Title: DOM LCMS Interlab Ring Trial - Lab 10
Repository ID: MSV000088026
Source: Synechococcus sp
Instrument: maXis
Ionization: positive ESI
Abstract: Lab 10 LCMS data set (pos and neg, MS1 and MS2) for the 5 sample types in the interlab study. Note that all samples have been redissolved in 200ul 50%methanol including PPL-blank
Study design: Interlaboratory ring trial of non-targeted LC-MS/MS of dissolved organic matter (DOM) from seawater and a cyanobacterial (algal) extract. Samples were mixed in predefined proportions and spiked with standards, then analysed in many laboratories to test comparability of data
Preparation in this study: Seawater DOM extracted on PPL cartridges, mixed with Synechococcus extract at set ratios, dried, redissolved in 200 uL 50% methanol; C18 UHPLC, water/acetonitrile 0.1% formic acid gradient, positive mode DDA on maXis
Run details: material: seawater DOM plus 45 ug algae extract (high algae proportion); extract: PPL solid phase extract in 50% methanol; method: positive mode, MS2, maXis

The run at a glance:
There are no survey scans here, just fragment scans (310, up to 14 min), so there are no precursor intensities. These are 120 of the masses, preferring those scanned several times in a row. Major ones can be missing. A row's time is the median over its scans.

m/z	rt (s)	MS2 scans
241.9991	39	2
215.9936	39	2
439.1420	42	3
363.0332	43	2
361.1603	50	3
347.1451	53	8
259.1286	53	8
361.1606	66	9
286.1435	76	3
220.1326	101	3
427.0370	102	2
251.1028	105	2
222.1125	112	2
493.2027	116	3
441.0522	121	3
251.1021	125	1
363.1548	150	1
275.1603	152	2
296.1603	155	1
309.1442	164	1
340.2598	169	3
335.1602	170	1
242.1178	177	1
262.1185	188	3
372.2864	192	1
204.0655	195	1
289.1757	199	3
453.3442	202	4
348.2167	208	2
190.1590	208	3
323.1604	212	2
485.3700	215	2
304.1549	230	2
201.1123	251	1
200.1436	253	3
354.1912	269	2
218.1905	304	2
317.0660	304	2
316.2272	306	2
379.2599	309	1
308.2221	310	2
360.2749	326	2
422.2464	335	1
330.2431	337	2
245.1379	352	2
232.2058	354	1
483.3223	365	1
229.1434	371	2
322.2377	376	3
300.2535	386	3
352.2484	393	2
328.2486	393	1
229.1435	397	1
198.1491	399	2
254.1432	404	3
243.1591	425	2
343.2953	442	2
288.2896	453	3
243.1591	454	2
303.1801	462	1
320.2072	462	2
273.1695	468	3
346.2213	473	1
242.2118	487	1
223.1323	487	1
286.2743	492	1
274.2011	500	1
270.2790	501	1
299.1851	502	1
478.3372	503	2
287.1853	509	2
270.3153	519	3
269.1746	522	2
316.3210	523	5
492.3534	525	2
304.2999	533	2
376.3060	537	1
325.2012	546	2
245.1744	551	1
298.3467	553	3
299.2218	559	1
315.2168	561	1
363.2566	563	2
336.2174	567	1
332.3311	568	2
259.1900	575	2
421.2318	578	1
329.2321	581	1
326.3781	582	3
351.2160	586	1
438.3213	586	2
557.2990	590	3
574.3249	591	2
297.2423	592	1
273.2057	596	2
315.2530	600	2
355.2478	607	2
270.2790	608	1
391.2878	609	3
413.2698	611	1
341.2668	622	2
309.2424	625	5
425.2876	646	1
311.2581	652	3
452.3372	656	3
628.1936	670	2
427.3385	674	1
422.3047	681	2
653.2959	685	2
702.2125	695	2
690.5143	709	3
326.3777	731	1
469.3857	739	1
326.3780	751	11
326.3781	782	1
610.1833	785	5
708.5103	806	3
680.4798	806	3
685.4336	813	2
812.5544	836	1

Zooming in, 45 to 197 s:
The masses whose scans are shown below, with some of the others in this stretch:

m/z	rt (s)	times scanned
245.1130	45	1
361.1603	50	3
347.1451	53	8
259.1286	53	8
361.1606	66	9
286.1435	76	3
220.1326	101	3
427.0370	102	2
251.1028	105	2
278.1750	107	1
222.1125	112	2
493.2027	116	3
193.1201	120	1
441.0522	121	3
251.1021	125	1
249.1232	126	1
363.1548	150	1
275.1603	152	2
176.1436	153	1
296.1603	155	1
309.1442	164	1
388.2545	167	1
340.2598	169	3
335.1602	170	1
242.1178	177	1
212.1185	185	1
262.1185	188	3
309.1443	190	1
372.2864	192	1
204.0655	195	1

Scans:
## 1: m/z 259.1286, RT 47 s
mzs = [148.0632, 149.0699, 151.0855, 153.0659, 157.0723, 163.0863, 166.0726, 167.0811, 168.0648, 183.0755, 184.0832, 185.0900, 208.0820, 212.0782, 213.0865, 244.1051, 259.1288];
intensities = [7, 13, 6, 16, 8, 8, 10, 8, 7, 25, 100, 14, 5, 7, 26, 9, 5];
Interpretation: Likely formula C11H18N2O5 ([M+H]+, ion C11H19N2O5+).
Annotated peaks: 149.0699 = C8H9N2O+ | 151.0855 = C8H11N2O+ (loss of C3H8O4) | 153.0659 = C7H9N2O2+ (loss of C4H10O3) | 163.0863 = C9H11N2O+ | 166.0726 = C8H10N2O2+• | 167.0811 = C8H11N2O2+ (loss of C3H8O3) | 168.0648 = C8H10NO3+ (loss of C3H9NO2) | 183.0755 = C8H11N2O3+ (loss of C3H8O2) | 184.0832 = C8H12N2O3+• | 213.0865 = C9H13N2O4+ (loss of C2H6O) | 259.1288 = precursor

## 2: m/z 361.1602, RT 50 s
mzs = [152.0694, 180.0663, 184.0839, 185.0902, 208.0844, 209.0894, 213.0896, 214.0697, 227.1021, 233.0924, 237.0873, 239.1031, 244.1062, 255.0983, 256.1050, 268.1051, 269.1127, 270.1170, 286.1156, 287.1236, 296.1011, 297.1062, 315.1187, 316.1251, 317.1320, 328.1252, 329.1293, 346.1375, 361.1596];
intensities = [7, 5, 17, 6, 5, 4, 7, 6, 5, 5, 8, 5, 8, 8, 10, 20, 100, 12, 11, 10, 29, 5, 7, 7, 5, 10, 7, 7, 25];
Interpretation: Likely formula C15H24N2O8 ([M+H]+, ion C15H25N2O8+).
Annotated peaks: 152.0694 = C8H10NO2+ | 184.0839 = C8H12N2O3+• | 213.0896 = C14H13O2+ | 214.0697 = C9H12NO5+ (loss of C6H13NO3) | 227.1021 = C10H15N2O4+ (loss of C5H10O4) | 233.0924 = C12H13N2O3+ | 256.1050 = C11H16N2O5+• | 268.1051 = C12H16N2O5+• | 269.1127 = C12H17N2O5+ (loss of C3H8O3) | 286.1156 = C12H18N2O6+• | 287.1236 = C12H19N2O6+ (loss of C3H6O2) | 315.1187 = C13H19N2O7+ (loss of C2H6O) | 317.1320 = C13H21N2O7+ (loss of C2H4O) | 328.1252 = C14H20N2O7+• | 361.1596 = precursor

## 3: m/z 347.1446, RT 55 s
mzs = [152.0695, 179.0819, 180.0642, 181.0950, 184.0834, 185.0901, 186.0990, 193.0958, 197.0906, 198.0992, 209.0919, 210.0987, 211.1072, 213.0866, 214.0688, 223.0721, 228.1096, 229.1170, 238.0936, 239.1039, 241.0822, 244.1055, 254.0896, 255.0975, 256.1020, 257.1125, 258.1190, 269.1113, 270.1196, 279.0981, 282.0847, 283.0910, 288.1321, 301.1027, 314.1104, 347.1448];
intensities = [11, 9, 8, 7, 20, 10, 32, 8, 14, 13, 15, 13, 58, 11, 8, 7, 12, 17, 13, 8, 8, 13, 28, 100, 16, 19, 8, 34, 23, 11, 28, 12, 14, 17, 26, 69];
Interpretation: Likely formula C14H22N2O8 ([M+H]+, ion C14H23N2O8+).
Annotated peaks: 152.0695 = C8H10NO2+ (loss of C6H13NO6) | 179.0819 = C9H11N2O2+ (loss of C5H12O6) | 180.0642 = C9H10NO3+ (loss of C5H13NO5) | 184.0834 = C8H12N2O3+• | 193.0958 = C10H13N2O2+ (loss of C4H10O6) | 197.0906 = C9H13N2O3+ (loss of C5H10O5) | 198.0992 = C9H14N2O3+• | 209.0919 = C10H13N2O3+ (loss of C4H10O5) | 210.0987 = C10H14N2O3+• | 211.1072 = C10H15N2O3+ (loss of C4H8O5) | 213.0866 = C9H13N2O4+ (loss of C5H10O4) | 228.1096 = C10H16N2O4+• | 229.1170 = C10H17N2O4+ (loss of C4H6O4) | 238.0936 = C11H14N2O4+• | 241.0822 = C10H13N2O5+ (loss of C4H10O3) | 244.1055 = C10H16N2O5+• | 254.0896 = C11H14N2O5+• | 255.0975 = C11H15N2O5+ (loss of C3H8O3) | 257.1125 = C11H17N2O5+ (loss of C3H6O3) | 269.1113 = C12H17N2O5+ (loss of C2H6O3) | 270.1196 = C12H18N2O5+• | 282.0847 = C12H14N2O6+• | 288.1321 = C12H20N2O6+• | 301.1027 = C12H17N2O7+ (loss of C2H6O) | 314.1104 = C13H18N2O7+• | 347.1448 = precursor

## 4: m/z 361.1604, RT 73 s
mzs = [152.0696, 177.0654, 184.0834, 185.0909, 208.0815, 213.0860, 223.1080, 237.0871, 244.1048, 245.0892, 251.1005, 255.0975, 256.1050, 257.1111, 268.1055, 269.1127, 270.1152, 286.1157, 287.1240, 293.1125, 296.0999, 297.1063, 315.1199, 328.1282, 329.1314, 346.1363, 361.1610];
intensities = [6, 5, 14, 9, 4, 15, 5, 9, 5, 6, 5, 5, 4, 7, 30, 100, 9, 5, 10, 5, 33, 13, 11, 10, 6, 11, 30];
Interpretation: Likely formula C15H24N2O8 ([M+H]+, ion C15H25N2O8+).
Annotated peaks: 152.0696 = C8H10NO2+ | 177.0654 = C9H9N2O2+ | 184.0834 = C8H12N2O3+• | 185.0909 = C8H13N2O3+ (loss of C7H12O5) | 208.0815 = C7H14NO6+ (loss of C8H11NO2) | 213.0860 = C9H13N2O4+ (loss of C6H12O4) | 223.1080 = C11H15N2O3+ (loss of C4H10O5) | 251.1005 = C12H15N2O4+ | 255.0975 = C11H15N2O5+ (loss of C4H10O3) | 257.1111 = C11H17N2O5+ (loss of C4H8O3) | 268.1055 = C12H16N2O5+• | 269.1127 = C12H17N2O5+ (loss of C3H8O3) | 287.1240 = C12H19N2O6+ (loss of C3H6O2) | 293.1125 = C14H17N2O5+ | 296.0999 = C13H16N2O6+• | 297.1063 = C13H17N2O6+ | 346.1363 = C14H22N2O8+• | 361.1610 = precursor

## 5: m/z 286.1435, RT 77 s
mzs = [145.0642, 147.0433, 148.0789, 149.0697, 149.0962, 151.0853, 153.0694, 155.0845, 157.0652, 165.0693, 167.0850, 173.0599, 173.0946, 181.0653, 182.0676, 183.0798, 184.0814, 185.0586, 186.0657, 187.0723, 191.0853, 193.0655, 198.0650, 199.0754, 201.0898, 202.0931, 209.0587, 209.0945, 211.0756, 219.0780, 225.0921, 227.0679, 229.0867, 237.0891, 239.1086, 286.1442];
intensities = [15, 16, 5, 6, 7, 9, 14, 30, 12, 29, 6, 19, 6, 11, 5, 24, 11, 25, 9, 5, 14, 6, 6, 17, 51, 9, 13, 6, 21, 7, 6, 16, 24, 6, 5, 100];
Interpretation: Ion formula C17H20NO3+; adduct and structure open.
Annotated peaks: 145.0642 = C10H9O+ (loss of C7H11NO2) | 147.0433 = C9H7O2+ (loss of C8H13NO) | 149.0962 = C10H13O+ (loss of C7H7NO2) | 153.0694 = C12H9+ (loss of C5H11NO3) | 155.0845 = C12H11+ (loss of C5H9NO3) | 157.0652 = C11H9O+ (loss of C6H11NO2) | 165.0693 = C13H9+ (loss of C4H11NO3) | 167.0850 = C13H11+ (loss of C4H9NO3) | 173.0599 = C11H9O2+ (loss of C6H11NO) | 173.0946 = C12H13O+ (loss of C5H7NO2) | 183.0798 = C13H11O+ (loss of C4H9NO2) | 185.0586 = C12H9O2+ (loss of C5H11NO) | 191.0853 = C15H11+ | 199.0754 = C13H11O2+ (loss of C4H9NO) | 201.0898 = C13H13O2+ (loss of C4H7NO) | 209.0587 = C14H9O2+ | 209.0945 = C15H13O+ (loss of C2H7NO2) | 211.0756 = C14H11O2+ (loss of C3H9NO) | 237.0891 = C16H13O2+ | 286.1442 = precursor

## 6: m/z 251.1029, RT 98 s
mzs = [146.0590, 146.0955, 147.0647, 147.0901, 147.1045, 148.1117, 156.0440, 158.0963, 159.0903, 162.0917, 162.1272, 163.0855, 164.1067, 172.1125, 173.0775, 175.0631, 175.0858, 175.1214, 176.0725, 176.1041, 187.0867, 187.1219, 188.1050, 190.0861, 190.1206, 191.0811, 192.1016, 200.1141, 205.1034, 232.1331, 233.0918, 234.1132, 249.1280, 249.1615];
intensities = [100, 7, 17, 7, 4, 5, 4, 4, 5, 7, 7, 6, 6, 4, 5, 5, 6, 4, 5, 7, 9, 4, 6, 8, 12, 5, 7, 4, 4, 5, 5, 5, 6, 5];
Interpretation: Best ion formula, uncertain: C12H15N2O4+.
Annotated peaks: 146.0590 = C9H8NO+ (loss of C3H7NO3) | 146.0955 = C10H12N+ (loss of C2H3NO4) | 148.1117 = C10H14N+ (loss of C2HNO4) | 156.0440 = C10H6NO+ | 158.0963 = C11H12N+ (loss of CH3NO4) | 159.0903 = C10H11N2+ (loss of C2H4O4) | 162.0917 = C10H12NO+ (loss of C2H3NO3) | 163.0855 = C9H11N2O+ (loss of C3H4O3) | 164.1067 = C10H14NO+ (loss of C2HNO3) | 175.0858 = C10H11N2O+ (loss of C2H4O3) | 187.0867 = C11H11N2O+ (loss of CH2O2 + H2O) | 190.0861 = C11H12NO2+ (loss of CH3NO2) | 191.0811 = C10H11N2O2+ (loss of C2H4O2) | 192.1016 = C11H14NO2+ (loss of CHNO2) | 233.0918 = C12H13N2O3+ (loss of H2O)

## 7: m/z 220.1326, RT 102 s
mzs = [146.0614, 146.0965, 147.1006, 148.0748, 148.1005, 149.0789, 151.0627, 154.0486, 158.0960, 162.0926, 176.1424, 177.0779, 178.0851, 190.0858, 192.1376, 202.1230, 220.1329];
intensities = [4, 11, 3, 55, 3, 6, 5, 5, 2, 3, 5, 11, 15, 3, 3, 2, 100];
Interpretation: Likely formula C13H17NO2 ([M+H]+, ion C13H18NO2+).
Annotated peaks: 146.0965 = C10H12N+ (loss of C3H6O2) | 148.0748 = C9H10NO+ (loss of C4H8O) | 158.0960 = C11H12N+ (loss of C2H6O2) | 176.1424 = C12H18N+ (loss of CO2) | 177.0779 = C10H11NO2+• | 178.0851 = C10H12NO2+ (loss of C3H6) | 190.0858 = C11H12NO2+ (loss of C2H6) | 192.1376 = C12H18NO+ (loss of CO) | 202.1230 = C13H16NO+ (loss of H2O) | 220.1329 = precursor

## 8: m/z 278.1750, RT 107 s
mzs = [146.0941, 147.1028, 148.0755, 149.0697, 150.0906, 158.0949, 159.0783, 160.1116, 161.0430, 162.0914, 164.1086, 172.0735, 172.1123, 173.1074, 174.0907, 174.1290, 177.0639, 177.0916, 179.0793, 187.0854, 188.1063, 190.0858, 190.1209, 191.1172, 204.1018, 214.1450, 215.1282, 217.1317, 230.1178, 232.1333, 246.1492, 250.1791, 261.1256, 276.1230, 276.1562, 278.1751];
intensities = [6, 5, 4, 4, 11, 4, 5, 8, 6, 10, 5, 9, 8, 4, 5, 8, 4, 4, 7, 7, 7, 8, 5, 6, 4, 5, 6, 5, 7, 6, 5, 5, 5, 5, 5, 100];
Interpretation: Likely formula C16H23NO3 ([M+H]+, ion C16H24NO3+).

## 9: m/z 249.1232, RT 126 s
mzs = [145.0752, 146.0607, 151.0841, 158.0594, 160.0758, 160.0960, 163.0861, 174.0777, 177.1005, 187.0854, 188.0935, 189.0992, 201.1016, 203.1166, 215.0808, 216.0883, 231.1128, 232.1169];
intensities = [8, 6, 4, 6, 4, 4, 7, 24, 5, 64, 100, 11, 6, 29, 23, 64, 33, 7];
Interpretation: Likely formula C13H16N2O3 ([M+H]+, ion C13H17N2O3+).
Structure candidates for C13H16N2O3 [M+H]+, most likely first: Cc1c(CO)c2c(n1C)C(=O)C=C(N(C)C)C2=O: 18% | other: 82%
Annotated peaks: 145.0752 = C9H9N2+ (loss of C4H8O3) | 158.0594 = C10H8NO+ (loss of C3H9NO2) | 160.0758 = C10H10NO+ (loss of C3H7NO2) | 160.0960 = C7H14NO3+ (loss of C6H3N) | 163.0861 = C9H11N2O+ (loss of C4H6O2) | 174.0777 = C10H10N2O+• | 187.0854 = C11H11N2O+ (loss of C2H6O2) | 188.0935 = C11H12N2O+• | 201.1016 = C12H13N2O+ (loss of CH4O2) | 203.1166 = C12H15N2O+ (loss of CH2O2) | 215.0808 = C12H11N2O2+ | 216.0883 = C12H12N2O2+• | 231.1128 = C13H15N2O2+ (loss of H2O)

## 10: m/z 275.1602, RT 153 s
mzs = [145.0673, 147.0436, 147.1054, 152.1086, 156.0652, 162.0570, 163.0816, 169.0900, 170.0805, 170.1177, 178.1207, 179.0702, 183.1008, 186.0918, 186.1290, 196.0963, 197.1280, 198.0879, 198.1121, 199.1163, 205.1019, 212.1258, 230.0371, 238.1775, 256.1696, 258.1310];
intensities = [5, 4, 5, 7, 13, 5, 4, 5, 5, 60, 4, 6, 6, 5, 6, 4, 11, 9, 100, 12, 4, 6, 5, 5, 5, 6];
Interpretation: Ion formula C12H23N2O5+; adduct and structure open.
Annotated peaks: 147.0436 = C9H7O2+ | 156.0652 = C7H10NO3+ (loss of C5H13NO2) | 170.0805 = C8H12NO3+ (loss of C4H11NO2) | 170.1177 = C9H16NO2+ (loss of C3H7NO3) | 179.0702 = C10H11O3+ | 183.1008 = C10H15O3+ (loss of C2H8N2O2) | 196.0963 = C10H14NO3+ | 197.1280 = C10H17N2O2+ (loss of C2H6O3) | 198.1121 = C10H16NO3+ (loss of C2H7NO2)

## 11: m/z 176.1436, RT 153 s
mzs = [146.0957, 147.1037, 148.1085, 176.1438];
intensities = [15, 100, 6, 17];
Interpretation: Ion formula C12H18N+; adduct and structure open.
Annotated peaks: 146.0957 = C10H12N+ (loss of C2H6) | 147.1037 = C10H13N+• | 176.1438 = precursor

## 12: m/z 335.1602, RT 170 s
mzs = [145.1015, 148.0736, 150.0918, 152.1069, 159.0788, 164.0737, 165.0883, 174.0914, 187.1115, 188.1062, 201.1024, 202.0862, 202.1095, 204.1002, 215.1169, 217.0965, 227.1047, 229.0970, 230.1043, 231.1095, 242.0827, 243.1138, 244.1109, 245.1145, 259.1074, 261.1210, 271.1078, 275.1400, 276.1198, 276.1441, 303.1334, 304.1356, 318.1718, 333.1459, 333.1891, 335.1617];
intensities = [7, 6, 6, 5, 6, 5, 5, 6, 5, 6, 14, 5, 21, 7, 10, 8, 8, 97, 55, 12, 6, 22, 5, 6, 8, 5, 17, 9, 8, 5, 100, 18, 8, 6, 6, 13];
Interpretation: Likely formula C17H22N2O5 ([M+H]+, ion C17H23N2O5+).
Annotated peaks: 145.1015 = C11H13+ (loss of C6H10N2O5) | 150.0918 = C9H12NO+ (loss of C8H11NO4) | 152.1069 = C9H14NO+ (loss of C8H9NO4) | 174.0914 = C11H12NO+ (loss of C6H11NO4) | 187.1115 = C13H15O+ (loss of C4H8N2O4) | 188.1062 = C12H14NO+ (loss of C5H9NO4) | 201.1024 = C12H13N2O+ (loss of C5H10O4) | 202.0862 = C12H12NO2+ (loss of C5H11NO3) | 202.1095 = C12H14N2O+• | 204.1002 = C12H14NO2+ (loss of C5H9NO3) | 215.1169 = C13H15N2O+ (loss of C4H8O4) | 217.0965 = C12H13N2O2+ (loss of C5H10O3) | 227.1047 = C15H15O2+ (loss of C2H8N2O3) | 229.0970 = C13H13N2O2+ (loss of C4H10O3) | 230.1043 = C13H14N2O2+• | 259.1074 = C14H15N2O3+ (loss of C3H8O2) | 271.1078 = C15H15N2O3+ | 303.1334 = C16H19N2O4+ (loss of CH4O) | 335.1617 = precursor

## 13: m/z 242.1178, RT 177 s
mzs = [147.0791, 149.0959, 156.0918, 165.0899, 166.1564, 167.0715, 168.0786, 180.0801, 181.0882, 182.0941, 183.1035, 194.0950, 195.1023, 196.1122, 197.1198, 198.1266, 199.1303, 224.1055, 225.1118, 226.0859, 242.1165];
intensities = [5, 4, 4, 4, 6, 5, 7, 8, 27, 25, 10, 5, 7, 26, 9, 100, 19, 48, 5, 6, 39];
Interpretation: Likely formula C15H15NO2 ([M+H]+, ion C15H16NO2+).
Annotated peaks: 147.0791 = C10H11O+ (loss of C5H5NO) | 149.0959 = C10H13O+ (loss of C5H3NO) | 165.0899 = C10H13O2+ (loss of C5H3N) | 180.0801 = C13H10N+ (loss of C2H6O2) | 181.0882 = C13H11N+• | 183.1035 = C13H13N+• | 194.0950 = C14H12N+ (loss of CH4O2) | 196.1122 = C14H14N+ (loss of CH2O2) | 198.1266 = C14H16N+ (loss of CO2) | 224.1055 = C15H14NO+ (loss of H2O) | 226.0859 = C14H12NO2+ (loss of CH4) | 242.1165 = precursor

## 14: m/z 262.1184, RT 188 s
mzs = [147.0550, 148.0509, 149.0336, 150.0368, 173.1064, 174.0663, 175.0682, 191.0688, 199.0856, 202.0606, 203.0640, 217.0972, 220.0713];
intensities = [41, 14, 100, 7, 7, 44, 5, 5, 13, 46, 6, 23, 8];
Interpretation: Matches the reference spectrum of Imazapyr. Formula C13H15N3O3, ion [M+H]+, structure N1C(=O)C(C)(C(C)C)N=C1c1ncccc1C(=O)O.
Annotated peaks: 147.0550 = C8H7N2O+ (loss of C5H9NO2) | 148.0509 = C7H6N3O+ (loss of C6H10O2) | 149.0336 = C7H5N2O2+ (loss of C6H11NO) | 173.1064 = C11H13N2+ (loss of C2H3NO3) | 174.0663 = C9H8N3O+ (loss of C4H8O2) | 191.0688 = C11H11O3+ (loss of C2H5N3) | 199.0856 = C12H11N2O+ (loss of CH5NO2) | 202.0606 = C10H8N3O2+ (loss of C3H8O) | 217.0972 = C12H13N2O2+ (loss of CH3NO) | 220.0713 = C10H10N3O3+ (loss of C3H6)

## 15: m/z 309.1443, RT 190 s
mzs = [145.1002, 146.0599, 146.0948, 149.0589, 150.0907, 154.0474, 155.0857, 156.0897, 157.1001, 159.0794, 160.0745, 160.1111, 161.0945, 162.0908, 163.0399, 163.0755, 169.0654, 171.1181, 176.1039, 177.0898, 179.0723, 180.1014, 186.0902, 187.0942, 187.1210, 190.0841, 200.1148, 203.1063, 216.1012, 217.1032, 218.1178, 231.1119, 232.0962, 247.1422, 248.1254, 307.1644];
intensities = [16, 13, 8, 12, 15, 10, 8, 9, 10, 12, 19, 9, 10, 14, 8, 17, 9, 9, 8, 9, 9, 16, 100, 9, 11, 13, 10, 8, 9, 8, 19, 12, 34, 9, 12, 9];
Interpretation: Best ion formula, uncertain: C15H21N2O5+.
Annotated peaks: 145.1002 = C11H13+ (loss of C4H8N2O5) | 146.0599 = C9H8NO+ (loss of C6H13NO4) | 149.0589 = C9H9O2+ (loss of C6H12N2O3) | 150.0907 = C9H12NO+ (loss of C6H9NO4) | 155.0857 = C12H11+ (loss of C3H10N2O5) | 157.1001 = C12H13+ (loss of C3H8N2O5) | 159.0794 = C11H11O+ (loss of C4H10N2O4) | 160.0745 = C10H10NO+ (loss of C5H11NO4) | 160.1111 = C11H14N+ (loss of C4H7NO5) | 162.0908 = C10H12NO+ (loss of C5H9NO4) | 163.0755 = C10H11O2+ (loss of C5H10N2O3) | 177.0898 = C11H13O2+ (loss of C4H8N2O3) | 180.1014 = C10H14NO2+ (loss of C5H7NO3) | 186.0902 = C12H12NO+ (loss of C3H9NO4) | 203.1063 = C13H15O2+ (loss of C2H6N2O3) | 216.1012 = C13H14NO2+ (loss of C2H7NO3) | 218.1178 = C13H16NO2+ (loss of C2H5NO3) | 231.1119 = C13H15N2O2+ (loss of C2H6O3) | 232.0962 = C13H14NO3+ (loss of C2H7NO2) | 247.1422 = C14H19N2O2+ (loss of CH2O3)

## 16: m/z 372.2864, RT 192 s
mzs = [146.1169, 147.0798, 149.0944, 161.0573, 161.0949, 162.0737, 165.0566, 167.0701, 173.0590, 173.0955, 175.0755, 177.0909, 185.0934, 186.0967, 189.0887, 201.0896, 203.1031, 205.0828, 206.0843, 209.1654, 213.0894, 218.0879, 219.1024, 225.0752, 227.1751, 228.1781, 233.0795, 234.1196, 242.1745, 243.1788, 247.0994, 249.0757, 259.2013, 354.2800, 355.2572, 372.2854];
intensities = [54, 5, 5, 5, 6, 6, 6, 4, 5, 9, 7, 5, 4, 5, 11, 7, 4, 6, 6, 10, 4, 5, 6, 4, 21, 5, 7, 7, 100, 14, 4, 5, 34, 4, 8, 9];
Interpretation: Likely formula C19H37N3O4 ([M+H]+, ion C19H38N3O4+).
Annotated peaks: 146.1169 = C7H16NO2+ | 147.0798 = C10H11O+ | 161.0949 = C11H13O+ | 167.0701 = C9H11O3+ | 173.0590 = C11H9O2+ | 173.0955 = C12H13O+ | 175.0755 = C11H11O2+ | 177.0909 = C11H13O2+ | 201.0896 = C13H13O2+ | 227.1751 = C12H23N2O2+ (loss of C7H15NO2) | 242.1745 = C13H24NO3+ (loss of C6H14N2O) | 259.2013 = C13H27N2O3+ (loss of C6H11NO) | 355.2572 = C19H35N2O4+ (loss of NH3) | 372.2854 = precursor

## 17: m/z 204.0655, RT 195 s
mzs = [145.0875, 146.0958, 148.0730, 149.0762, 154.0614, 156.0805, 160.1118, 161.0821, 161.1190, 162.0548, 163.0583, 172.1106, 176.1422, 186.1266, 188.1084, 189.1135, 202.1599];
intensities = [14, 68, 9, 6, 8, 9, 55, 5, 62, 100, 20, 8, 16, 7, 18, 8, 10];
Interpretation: Likely formula C11H9NO3 ([M+H]+, ion C11H10NO3+). Much of the strong signal is not assigned to this ion.

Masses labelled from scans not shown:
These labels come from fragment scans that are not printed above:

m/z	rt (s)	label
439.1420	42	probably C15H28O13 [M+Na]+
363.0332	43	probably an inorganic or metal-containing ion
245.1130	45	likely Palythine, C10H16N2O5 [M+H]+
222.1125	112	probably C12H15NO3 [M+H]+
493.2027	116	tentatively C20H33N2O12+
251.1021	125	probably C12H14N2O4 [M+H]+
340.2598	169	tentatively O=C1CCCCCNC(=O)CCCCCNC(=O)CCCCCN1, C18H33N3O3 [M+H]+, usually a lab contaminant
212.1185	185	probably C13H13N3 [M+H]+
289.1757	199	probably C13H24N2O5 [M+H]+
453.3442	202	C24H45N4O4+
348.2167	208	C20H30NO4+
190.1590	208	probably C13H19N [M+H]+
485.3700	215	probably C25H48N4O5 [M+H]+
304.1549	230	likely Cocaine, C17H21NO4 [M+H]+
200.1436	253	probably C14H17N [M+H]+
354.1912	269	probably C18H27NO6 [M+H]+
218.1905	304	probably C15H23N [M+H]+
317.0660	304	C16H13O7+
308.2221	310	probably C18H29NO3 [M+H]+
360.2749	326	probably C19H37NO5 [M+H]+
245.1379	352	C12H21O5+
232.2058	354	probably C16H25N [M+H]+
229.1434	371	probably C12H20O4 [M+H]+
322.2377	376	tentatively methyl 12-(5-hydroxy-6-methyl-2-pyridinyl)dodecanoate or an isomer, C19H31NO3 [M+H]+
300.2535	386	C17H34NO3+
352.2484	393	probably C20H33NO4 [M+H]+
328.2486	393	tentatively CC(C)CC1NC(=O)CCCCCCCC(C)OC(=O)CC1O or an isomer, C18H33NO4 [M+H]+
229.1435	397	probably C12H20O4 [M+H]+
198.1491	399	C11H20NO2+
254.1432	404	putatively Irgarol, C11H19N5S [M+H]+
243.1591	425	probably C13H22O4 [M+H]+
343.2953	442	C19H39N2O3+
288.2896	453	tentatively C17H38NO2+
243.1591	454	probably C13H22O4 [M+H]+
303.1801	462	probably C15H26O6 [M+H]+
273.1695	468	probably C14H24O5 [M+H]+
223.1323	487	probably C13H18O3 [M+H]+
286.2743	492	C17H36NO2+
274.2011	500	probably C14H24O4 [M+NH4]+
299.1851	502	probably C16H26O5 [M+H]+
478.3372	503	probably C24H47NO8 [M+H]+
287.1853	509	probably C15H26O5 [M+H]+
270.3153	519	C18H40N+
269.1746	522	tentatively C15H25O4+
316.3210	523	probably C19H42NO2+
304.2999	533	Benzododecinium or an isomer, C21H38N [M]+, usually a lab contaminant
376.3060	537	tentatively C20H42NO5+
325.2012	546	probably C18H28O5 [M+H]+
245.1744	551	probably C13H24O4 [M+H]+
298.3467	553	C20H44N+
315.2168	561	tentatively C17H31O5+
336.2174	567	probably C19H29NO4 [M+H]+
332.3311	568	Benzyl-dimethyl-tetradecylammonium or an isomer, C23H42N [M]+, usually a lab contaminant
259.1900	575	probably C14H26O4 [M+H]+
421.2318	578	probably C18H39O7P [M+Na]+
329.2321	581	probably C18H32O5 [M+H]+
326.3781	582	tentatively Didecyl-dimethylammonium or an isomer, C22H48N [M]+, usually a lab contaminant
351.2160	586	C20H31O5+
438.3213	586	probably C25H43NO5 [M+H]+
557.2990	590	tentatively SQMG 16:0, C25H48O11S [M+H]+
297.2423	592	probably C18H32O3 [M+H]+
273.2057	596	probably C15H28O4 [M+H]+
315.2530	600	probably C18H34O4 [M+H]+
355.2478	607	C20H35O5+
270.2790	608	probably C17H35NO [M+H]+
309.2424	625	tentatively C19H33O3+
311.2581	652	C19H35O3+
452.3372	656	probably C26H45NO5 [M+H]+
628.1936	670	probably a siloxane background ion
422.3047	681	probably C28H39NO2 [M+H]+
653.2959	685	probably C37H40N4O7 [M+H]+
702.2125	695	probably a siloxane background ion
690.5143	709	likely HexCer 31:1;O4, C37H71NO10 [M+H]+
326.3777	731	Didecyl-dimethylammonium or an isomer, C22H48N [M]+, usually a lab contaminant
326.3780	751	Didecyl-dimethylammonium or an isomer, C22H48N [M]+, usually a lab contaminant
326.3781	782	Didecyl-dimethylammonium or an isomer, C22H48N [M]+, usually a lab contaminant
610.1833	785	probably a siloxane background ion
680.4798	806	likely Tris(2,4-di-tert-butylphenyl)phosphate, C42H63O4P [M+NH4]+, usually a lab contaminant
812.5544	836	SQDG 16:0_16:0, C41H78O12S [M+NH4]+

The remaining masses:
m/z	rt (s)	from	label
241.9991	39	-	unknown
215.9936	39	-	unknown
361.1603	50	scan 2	probably C15H24N2O8 [M+H]+
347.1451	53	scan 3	probably C14H22N2O8 [M+H]+
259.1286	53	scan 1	probably C11H18N2O5 [M+H]+
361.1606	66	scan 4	probably C15H24N2O8 [M+H]+
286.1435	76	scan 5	C17H20NO3+
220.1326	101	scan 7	probably C13H17NO2 [M+H]+
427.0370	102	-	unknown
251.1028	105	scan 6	tentatively C12H15N2O4+
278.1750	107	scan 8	probably C16H23NO3 [M+H]+
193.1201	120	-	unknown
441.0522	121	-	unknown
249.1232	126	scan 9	probably C13H16N2O3 [M+H]+
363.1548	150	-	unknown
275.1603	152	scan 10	C12H23N2O5+
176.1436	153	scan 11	C12H18N+
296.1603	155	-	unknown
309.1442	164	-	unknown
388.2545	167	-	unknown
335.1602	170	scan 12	probably C17H22N2O5 [M+H]+
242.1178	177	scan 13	probably C15H15NO2 [M+H]+
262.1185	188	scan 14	putatively Imazapyr, C13H15N3O3 [M+H]+
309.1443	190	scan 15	tentatively C15H21N2O5+
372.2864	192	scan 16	probably C19H37N3O4 [M+H]+
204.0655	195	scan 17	probably C11H9NO3 [M+H]+ (the spectrum may be mixed)
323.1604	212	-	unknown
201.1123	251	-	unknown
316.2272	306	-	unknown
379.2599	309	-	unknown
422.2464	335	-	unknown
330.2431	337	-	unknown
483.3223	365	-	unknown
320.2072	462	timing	probably [M+NH4]+ of the molecule that gives 303.1801 (C15H26O6)
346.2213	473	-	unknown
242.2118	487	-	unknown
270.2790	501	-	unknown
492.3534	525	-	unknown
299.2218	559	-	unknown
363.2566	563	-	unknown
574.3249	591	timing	probably [M+NH4]+ of the molecule that gives 557.2990 (tentatively SQMG 16:0)
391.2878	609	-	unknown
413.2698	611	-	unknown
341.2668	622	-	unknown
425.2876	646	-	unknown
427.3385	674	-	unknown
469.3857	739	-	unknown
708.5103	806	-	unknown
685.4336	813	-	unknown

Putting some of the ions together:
- At 462 s, 2 masses probably come from one molecule, C15H26O6: 303.1801 [M+H]+ and 320.2072 [M+NH4]+.
- At 590 s, 2 masses probably come from one molecule, tentatively SQMG 16:0 (C25H48O11S): 557.2990 [M+H]+ and 574.3249 [M+NH4]+.